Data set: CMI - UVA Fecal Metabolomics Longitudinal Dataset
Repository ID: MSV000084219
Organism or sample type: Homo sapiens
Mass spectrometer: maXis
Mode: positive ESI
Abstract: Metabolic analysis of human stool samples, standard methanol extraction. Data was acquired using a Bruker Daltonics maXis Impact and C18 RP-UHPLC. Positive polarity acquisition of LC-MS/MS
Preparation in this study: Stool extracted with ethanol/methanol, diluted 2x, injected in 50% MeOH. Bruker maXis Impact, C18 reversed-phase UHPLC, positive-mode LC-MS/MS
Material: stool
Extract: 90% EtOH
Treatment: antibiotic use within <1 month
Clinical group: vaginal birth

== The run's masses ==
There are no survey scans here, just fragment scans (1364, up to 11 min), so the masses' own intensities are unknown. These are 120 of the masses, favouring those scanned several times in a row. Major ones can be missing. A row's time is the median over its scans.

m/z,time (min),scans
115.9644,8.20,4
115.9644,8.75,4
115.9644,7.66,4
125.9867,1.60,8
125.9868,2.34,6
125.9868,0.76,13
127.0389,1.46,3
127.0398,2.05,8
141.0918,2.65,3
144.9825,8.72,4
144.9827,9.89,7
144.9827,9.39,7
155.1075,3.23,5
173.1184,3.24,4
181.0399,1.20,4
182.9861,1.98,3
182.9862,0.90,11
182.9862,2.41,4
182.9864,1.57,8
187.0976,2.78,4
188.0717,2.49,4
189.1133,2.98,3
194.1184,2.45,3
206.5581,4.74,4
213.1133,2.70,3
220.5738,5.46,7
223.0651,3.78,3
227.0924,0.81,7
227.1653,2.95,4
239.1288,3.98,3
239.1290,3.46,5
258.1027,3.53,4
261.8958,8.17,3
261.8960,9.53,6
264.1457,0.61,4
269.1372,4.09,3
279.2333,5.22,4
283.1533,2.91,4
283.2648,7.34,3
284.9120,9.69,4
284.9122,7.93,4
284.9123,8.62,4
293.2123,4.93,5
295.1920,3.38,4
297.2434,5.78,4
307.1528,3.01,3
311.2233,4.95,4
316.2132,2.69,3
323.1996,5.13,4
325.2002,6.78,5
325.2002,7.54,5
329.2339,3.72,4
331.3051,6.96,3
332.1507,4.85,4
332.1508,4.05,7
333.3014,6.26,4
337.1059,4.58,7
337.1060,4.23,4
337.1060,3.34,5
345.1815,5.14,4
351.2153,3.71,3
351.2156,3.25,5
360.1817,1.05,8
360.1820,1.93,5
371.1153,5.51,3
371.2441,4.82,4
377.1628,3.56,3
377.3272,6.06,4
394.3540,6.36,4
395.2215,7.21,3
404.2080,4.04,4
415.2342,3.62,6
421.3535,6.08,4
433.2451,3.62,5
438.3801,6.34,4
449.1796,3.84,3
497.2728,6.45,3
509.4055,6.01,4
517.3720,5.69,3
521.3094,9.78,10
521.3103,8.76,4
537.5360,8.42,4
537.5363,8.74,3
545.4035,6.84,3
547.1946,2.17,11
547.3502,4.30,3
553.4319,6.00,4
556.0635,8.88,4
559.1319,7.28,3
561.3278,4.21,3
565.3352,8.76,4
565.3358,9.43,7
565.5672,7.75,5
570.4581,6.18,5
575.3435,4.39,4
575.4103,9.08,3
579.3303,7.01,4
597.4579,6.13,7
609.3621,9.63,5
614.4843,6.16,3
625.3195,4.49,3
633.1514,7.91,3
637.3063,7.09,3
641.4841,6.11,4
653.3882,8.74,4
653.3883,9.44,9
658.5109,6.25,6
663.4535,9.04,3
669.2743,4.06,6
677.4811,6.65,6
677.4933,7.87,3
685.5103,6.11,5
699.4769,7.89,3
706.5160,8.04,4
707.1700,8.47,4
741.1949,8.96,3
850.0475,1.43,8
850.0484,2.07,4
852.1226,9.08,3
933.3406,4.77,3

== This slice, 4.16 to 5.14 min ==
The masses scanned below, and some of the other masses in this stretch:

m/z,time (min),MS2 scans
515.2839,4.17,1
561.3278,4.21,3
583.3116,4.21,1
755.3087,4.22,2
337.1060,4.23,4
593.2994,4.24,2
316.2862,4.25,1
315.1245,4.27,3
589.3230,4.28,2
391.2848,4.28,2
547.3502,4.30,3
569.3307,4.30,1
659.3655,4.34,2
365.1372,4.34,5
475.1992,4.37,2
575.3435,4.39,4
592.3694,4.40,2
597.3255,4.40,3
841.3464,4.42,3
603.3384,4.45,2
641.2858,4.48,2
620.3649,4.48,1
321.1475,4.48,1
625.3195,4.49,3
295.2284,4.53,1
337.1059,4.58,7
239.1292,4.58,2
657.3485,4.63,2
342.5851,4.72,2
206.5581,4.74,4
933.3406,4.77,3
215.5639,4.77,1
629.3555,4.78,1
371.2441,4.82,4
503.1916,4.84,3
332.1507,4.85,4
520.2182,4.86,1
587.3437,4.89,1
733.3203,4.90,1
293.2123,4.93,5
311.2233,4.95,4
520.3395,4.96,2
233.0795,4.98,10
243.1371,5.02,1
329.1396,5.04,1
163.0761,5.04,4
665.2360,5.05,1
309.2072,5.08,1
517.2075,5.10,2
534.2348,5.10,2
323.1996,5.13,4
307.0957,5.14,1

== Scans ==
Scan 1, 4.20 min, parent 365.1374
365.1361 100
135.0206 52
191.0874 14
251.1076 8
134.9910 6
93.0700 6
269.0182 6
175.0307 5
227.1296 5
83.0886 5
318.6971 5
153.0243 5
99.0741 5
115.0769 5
Tentative composition C20H22NaO5+. This scan alone may not settle the call.
Fragment ions: 93.0700 C7H9+; 191.0874 C15H11+; 227.1296 C12H19O4+; 251.1076 C17H15O2+; 365.1361 C20H22NaO5+ precursor

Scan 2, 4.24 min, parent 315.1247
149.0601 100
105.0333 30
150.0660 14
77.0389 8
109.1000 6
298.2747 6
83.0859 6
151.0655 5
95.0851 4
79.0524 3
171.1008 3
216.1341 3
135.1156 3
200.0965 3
Likely Diethylene glycol dibenzoate, O=C(OCCOCCOC(=O)c1ccccc1)c1ccccc1 or a close isomer (C18H18O5, [M+H]+).
Possible structures for C18H18O5 [M+H]+ (probability): Diethylene glycol dibenzoate, O=C(OCCOCCOC(=O)c1ccccc1)c1ccccc1 43%; not listed 57%
Fragment ions: 77.0389 C6H5+; 83.0859 C6H11+; 95.0851 C7H11+; 105.0333 C7H5O+; 149.0601 C9H9O2+

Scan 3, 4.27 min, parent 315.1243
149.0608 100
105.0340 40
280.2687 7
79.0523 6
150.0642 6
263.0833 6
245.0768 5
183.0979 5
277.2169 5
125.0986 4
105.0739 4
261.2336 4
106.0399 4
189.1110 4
Likely Diethylene glycol dibenzoate, O=C(OCCOCCOC(=O)c1ccccc1)c1ccccc1 or a close isomer (C18H18O5, [M+H]+).
Possible structures for C18H18O5 [M+H]+ (probability): Diethylene glycol dibenzoate, O=C(OCCOCCOC(=O)c1ccccc1)c1ccccc1 43%; not listed 57%
Fragment ions: 105.0340 C7H5O+; 149.0608 C9H9O2+

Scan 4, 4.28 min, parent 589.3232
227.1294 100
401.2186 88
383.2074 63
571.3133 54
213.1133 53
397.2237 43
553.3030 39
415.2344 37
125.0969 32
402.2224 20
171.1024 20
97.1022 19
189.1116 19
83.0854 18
Tentative composition C29H49O12+.
Fragment ions: 83.0854 C6H11+; 97.1022 C7H13+; 125.0969 C8H13O+; 171.1024 C9H15O3+; 189.1116 C9H17O4+; 213.1133 C11H17O4+; 227.1294 C12H19O4+; 383.2074 C20H31O7+; 397.2237 C21H33O7+; 401.2186 C20H33O8+; 415.2344 C21H35O8+; 553.3030 C29H45O10+ loss of 2 H2O; 571.3133 C29H47O11+ loss of H2O

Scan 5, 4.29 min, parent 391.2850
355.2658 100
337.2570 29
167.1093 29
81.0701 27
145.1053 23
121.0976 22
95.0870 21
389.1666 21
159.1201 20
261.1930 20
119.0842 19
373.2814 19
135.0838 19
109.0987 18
The ion is C24H39O4+. Much of the strong signal is not assigned to this ion.

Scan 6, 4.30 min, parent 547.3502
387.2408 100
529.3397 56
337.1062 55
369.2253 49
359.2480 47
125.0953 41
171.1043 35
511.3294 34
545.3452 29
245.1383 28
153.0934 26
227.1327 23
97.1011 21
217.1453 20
Tentative composition C28H51O10+. This scan alone may not settle the call.

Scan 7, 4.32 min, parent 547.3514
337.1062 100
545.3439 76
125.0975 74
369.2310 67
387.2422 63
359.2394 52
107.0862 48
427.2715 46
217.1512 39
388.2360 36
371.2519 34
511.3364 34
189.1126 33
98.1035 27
Tentative composition C28H51O10+. This scan alone may not settle the call. Much of the strong signal is not assigned to this ion.

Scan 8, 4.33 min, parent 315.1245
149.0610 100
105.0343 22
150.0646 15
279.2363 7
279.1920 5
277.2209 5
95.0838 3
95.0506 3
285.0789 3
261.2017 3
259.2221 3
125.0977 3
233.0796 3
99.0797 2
[M+H]+ of C18H18O5; a weak lead is Diethylene glycol dibenzoate, O=C(OCCOCCOC(=O)c1ccccc1)c1ccccc1 or something close to it. This scan alone may not settle the call.
Possible structures for C18H18O5 [M+H]+ (probability): Diethylene glycol dibenzoate, O=C(OCCOCCOC(=O)c1ccccc1)c1ccccc1 42%; not listed 58%
Fragment ions: 105.0343 C7H5O+; 149.0610 C9H9O2+

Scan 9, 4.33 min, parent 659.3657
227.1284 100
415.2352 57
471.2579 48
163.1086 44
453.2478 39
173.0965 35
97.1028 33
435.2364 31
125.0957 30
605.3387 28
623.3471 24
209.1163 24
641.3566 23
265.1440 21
Tentative composition C33H55O13+.
Fragment ions: 125.0957 C8H13O+; 173.0965 C12H13O+; 227.1284 C12H19O4+; 265.1440 C15H21O4+; 415.2352 C21H35O8+; 435.2364 C24H35O7+; 453.2478 C24H37O8+; 471.2579 C24H39O9+; 623.3471 C33H51O11+ loss of 2 H2O; 641.3566 C33H53O12+ loss of H2O

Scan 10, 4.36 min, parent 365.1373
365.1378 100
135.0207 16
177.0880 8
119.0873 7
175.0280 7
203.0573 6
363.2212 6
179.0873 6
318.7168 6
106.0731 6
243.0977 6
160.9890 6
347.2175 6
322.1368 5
Tentative composition C20H22NaO5+. This scan alone may not settle the call.

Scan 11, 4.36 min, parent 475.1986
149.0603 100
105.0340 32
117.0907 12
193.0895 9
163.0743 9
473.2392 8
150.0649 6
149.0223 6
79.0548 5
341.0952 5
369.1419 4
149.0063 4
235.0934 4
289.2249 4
Tentatively O=C(OCCOCCOCCOCCOCCOC(=O)c1ccccc1)C(=O)c1ccccc1 (C25H30O9, [M+H]+). This scan alone may not settle the call.
Possible structures for C25H30O9 [M+H]+ (probability): O=C(OCCOCCOCCOCCOCCOC(=O)c1ccccc1)C(=O)c1ccccc1 59%; not listed 41%
Fragment ions: 79.0548 C6H7+; 105.0340 C7H5O+; 117.0907 C6H13O2+; 149.0603 C9H9O2+

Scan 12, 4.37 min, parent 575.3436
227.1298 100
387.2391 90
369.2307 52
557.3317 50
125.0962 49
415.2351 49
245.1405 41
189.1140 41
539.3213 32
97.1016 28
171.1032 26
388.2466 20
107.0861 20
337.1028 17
Tentative composition C29H51O11+.
Fragment ions: 97.1016 C7H13+; 107.0861 C8H11+; 125.0962 C8H13O+; 171.1032 C9H15O3+; 189.1140 C9H17O4+; 227.1298 C12H19O4+; 245.1405 C12H21O5+; 369.2307 C20H33O6+; 387.2391 C20H35O7+; 415.2351 C21H35O8+; 539.3213 C29H47O9+ loss of 2 H2O; 557.3317 C29H49O10+ loss of H2O

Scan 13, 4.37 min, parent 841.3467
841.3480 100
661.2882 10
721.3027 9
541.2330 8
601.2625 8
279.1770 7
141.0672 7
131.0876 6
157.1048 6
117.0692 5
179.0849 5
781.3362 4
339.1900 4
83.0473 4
Losses from the precursor: C6H12O6 to 661.2882.

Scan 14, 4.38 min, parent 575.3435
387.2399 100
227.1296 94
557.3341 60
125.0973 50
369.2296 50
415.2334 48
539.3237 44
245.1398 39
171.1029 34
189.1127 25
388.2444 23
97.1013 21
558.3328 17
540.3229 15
Tentative composition C29H51O11+.
Fragment ions: 97.1013 C7H13+; 125.0973 C8H13O+; 171.1029 C9H15O3+; 189.1127 C9H17O4+; 227.1296 C12H19O4+; 245.1398 C12H21O5+; 369.2296 C20H33O6+; 387.2399 C20H35O7+; 415.2334 C21H35O8+; 539.3237 C29H47O9+ loss of 2 H2O; 557.3341 C29H49O10+ loss of H2O

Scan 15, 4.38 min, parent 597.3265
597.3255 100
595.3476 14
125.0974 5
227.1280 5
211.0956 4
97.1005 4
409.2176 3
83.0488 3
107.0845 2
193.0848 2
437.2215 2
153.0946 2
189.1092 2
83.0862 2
Tentative composition C29H50NaO11+. This ion alone may not settle the call.
Fragment ions: 83.0488 C5H7O+; 83.0862 C6H11+; 97.1005 C7H13+; 125.0974 C8H13O+; 193.0848 C9H14NaO3+; 211.0956 C9H16NaO4+; 227.1280 C12H19O4+; 597.3255 C29H50NaO11+ precursor

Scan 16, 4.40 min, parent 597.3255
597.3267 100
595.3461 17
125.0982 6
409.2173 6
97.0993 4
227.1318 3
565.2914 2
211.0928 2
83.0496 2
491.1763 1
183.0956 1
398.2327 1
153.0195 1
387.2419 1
Tentative composition C29H50NaO11+. This ion alone may not settle the call.

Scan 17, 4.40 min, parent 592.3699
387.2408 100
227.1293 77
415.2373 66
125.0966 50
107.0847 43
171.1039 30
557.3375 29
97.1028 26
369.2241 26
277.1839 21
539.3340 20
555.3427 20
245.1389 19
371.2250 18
The ion is C29H54NO11+. This scan alone may not settle the call.
Fragment ions: 125.0966 C8H13O+; 171.1039 C12H13N+•; 227.1293 C12H19O4+; 245.1389 C12H21O5+; 277.1839 C20H23N+•; 387.2408 C20H35O7+; 555.3427 C29H49NO9+•; 557.3375 C29H49O10+ loss of H2O + NH3

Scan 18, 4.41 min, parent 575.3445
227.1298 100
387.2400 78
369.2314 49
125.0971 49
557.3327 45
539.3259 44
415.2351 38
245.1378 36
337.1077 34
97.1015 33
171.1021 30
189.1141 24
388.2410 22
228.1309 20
Tentative composition C29H51O11+.
Fragment ions: 97.1015 C7H13+; 125.0971 C8H13O+; 171.1021 C9H15O3+; 227.1298 C12H19O4+; 245.1378 C12H21O5+; 387.2400 C20H35O7+; 415.2351 C21H35O8+; 539.3259 C29H47O9+ loss of 2 H2O; 557.3327 C29H49O10+ loss of H2O

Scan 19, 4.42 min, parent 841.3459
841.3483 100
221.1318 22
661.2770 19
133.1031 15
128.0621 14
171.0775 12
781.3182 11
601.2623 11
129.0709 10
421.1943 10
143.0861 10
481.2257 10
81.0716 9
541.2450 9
Small ions: 143.0861 C11H11+, 129.0709 C10H9+.

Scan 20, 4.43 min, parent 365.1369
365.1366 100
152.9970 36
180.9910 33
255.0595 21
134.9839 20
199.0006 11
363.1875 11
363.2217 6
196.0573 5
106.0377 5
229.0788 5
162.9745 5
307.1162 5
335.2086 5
Tentative composition C20H22NaO5+. This scan alone may not settle the call.

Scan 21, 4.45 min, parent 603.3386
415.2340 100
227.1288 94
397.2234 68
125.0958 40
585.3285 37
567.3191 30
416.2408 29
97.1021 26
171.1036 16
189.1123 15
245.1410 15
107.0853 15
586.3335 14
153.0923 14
Tentative composition C30H51O12+.
Fragment ions: 97.1021 C7H13+; 107.0853 C8H11+; 125.0958 C8H13O+; 153.0923 C9H13O2+; 189.1123 C9H17O4+; 227.1288 C12H19O4+; 397.2234 C21H33O7+; 415.2340 C21H35O8+; 416.2408 C21H36O8+•; 567.3191 C30H47O10+ loss of 2 H2O; 585.3285 C30H49O11+ loss of H2O

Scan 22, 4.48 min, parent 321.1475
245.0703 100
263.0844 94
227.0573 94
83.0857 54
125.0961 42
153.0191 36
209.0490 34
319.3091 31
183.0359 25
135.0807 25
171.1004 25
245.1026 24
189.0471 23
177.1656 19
Small ions: 83.0857 C6H11+.

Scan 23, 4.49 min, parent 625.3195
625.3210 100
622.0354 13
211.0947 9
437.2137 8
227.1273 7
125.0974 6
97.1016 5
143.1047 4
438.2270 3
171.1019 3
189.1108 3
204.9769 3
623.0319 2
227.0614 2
Tentative composition C30H50NaO12+. This scan alone may not settle the call.
Fragment ions: 97.1016 C7H13+; 125.0974 C8H13O+; 171.1019 C9H15O3+; 211.0947 C9H16NaO4+; 437.2137 C21H34NaO8+; 438.2270 C23H34O8+•; 625.3210 C30H50NaO12+ precursor

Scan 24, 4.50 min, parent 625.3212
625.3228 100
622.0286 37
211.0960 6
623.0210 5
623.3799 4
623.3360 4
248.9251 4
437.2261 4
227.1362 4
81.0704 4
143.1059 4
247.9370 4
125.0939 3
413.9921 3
Tentative composition C30H50NaO12+. This scan alone may not settle the call.

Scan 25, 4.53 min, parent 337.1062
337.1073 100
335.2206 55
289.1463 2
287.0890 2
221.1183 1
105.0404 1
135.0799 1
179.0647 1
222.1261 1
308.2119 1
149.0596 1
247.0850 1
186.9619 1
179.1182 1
Tentative composition C18H18NaO5+. This ion alone may not settle the call.

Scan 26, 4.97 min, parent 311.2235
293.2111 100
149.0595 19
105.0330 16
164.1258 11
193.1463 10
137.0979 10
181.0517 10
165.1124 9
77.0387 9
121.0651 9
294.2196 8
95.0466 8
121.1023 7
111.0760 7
Tentative composition C18H31O4+.
Fragment ions: 77.0387 C6H5+; 105.0330 C7H5O+; 121.0651 C8H9O+; 121.1023 C9H13+; 149.0595 C9H9O2+; 165.1124 C7H17O4+; 293.2111 C18H29O3+ loss of H2O

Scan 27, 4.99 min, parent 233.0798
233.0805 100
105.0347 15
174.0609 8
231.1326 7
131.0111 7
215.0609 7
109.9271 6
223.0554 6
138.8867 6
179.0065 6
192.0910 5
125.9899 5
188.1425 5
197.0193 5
Tentative composition C11H14NaO4+. This scan alone may not settle the call.

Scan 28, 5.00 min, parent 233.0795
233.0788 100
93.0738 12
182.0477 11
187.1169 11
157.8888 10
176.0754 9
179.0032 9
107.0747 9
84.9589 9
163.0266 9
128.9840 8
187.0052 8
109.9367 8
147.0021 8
Tentative composition C11H14NaO4+. This scan alone may not settle the call.

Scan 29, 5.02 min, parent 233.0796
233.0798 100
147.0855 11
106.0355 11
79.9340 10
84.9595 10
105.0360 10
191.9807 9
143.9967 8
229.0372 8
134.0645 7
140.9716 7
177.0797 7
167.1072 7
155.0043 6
Tentative composition C11H14NaO4+. This scan alone may not settle the call.

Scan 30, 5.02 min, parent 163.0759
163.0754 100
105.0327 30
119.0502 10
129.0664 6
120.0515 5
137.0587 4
The ion is C10H11O2+. This scan alone may not settle the call.

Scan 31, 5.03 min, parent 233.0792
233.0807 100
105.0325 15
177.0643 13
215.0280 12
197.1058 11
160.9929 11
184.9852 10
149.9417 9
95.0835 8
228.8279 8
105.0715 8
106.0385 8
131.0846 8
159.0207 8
Tentative composition C11H14NaO4+. This scan alone may not settle the call.

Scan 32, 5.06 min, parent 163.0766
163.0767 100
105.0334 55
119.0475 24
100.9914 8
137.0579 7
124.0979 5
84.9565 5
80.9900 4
The ion is C10H11O2+. This scan alone may not settle the call.
Possible structures for C10H10O2 [M+H]+ (probability): Benzoylacetone, CC(=O)CC(=O)c1ccccc1 12%; not listed 88%
Fragment ions: 105.0334 C7H5O+ loss of C3H6O; 163.0767 C10H11O2+ precursor

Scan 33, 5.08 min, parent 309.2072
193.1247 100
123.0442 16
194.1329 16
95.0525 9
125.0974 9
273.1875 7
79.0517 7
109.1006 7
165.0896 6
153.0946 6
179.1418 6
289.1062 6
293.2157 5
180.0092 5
The ion is C18H29O4+. This scan alone may not settle the call. Much of the strong signal is not assigned to this ion.

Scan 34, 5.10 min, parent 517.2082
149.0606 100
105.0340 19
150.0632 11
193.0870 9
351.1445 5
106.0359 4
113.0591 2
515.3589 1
Likely formula C27H32O10 ([M+H]+, ion C27H33O10+). Class: Benzene and substituted derivatives.
Possible structures for C27H32O10 [M+H]+ (probability): O=C(CCCC(=O)OCCOCCOC(=O)c1ccccc1)OCCOCCOC(=O)c1ccccc1 (in silico) 15%; CC(C)(C(=O)OCCOCCOC(=O)c1ccccc1)C(=O)OCCOCCOC(=O)c1ccccc1 (in silico) 3%; not listed 82%
Fragment ions: 105.0340 C7H5O+; 149.0606 C9H9O2+; 193.0870 C11H13O3+; 351.1445 C18H23O7+

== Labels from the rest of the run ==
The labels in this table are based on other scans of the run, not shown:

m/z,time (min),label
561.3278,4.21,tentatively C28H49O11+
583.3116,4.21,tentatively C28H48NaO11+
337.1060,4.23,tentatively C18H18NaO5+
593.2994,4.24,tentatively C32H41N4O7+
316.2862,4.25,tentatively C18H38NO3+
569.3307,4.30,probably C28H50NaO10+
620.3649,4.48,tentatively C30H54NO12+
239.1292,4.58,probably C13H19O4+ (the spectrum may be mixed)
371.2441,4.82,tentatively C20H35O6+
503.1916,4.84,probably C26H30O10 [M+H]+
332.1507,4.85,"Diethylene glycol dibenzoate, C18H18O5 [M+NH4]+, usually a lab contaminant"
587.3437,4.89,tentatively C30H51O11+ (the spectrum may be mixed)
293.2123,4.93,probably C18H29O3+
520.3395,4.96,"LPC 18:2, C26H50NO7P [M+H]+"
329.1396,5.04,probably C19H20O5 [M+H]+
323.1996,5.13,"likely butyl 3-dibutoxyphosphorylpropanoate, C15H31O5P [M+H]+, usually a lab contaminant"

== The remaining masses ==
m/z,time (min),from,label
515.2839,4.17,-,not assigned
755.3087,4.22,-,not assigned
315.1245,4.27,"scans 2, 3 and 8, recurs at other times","likely Diethylene glycol dibenzoate or an isomer, C18H18O5 [M+H]+, usually a lab contaminant (perhaps background, or a peak's tail)"
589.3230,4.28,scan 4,tentatively C29H49O12+
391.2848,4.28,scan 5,probably C24H39O4+ (the spectrum may be mixed)
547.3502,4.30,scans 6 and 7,tentatively C28H51O10+
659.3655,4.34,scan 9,tentatively C33H55O13+
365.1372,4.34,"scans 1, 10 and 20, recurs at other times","tentatively C20H22NaO5+ (perhaps background, or a peak's tail)"
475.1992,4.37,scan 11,"tentatively O=C(OCCOCCOCCOCCOCCOC(=O)c1ccccc1)C(=O)c1ccccc1, C25H30O9 [M+H]+, usually a lab contaminant"
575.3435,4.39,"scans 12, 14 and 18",tentatively C29H51O11+
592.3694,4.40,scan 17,probably C29H54NO11+
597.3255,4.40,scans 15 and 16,tentatively C29H50NaO11+
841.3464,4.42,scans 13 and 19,not assigned
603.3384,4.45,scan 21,tentatively C30H51O12+
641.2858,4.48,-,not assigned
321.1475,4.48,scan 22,not assigned
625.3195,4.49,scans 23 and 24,tentatively C30H50NaO12+
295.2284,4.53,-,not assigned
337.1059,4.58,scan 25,tentatively C18H18NaO5+
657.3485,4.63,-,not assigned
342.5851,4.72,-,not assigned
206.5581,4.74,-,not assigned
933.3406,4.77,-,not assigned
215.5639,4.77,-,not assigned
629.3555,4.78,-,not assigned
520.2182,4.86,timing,probably [M+NH4]+ of the molecule that gives 503.1916 (C26H30O10)
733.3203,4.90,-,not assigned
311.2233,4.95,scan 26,tentatively C18H31O4+
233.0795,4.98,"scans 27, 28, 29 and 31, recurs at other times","tentatively C11H14NaO4+ (perhaps background, or a peak's tail)"
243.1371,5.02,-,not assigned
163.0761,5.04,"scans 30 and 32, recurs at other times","probably C10H11O2+ (perhaps background, or a peak's tail)"
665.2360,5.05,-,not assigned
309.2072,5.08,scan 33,probably C18H29O4+ (the spectrum may be mixed)
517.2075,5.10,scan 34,probably C27H32O10 [M+H]+
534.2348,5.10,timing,probably [M+NH4]+ of the molecule that gives 517.2075 (C27H32O10)
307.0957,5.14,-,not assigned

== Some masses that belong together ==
- At 4.84 min, 2 masses probably come from one molecule, C26H30O10: 503.1916 [M+H]+ and 520.2182 [M+NH4]+.
- At 5.10 min, 2 masses probably come from one molecule, C27H32O10: 517.2075 [M+H]+ and 534.2348 [M+NH4]+.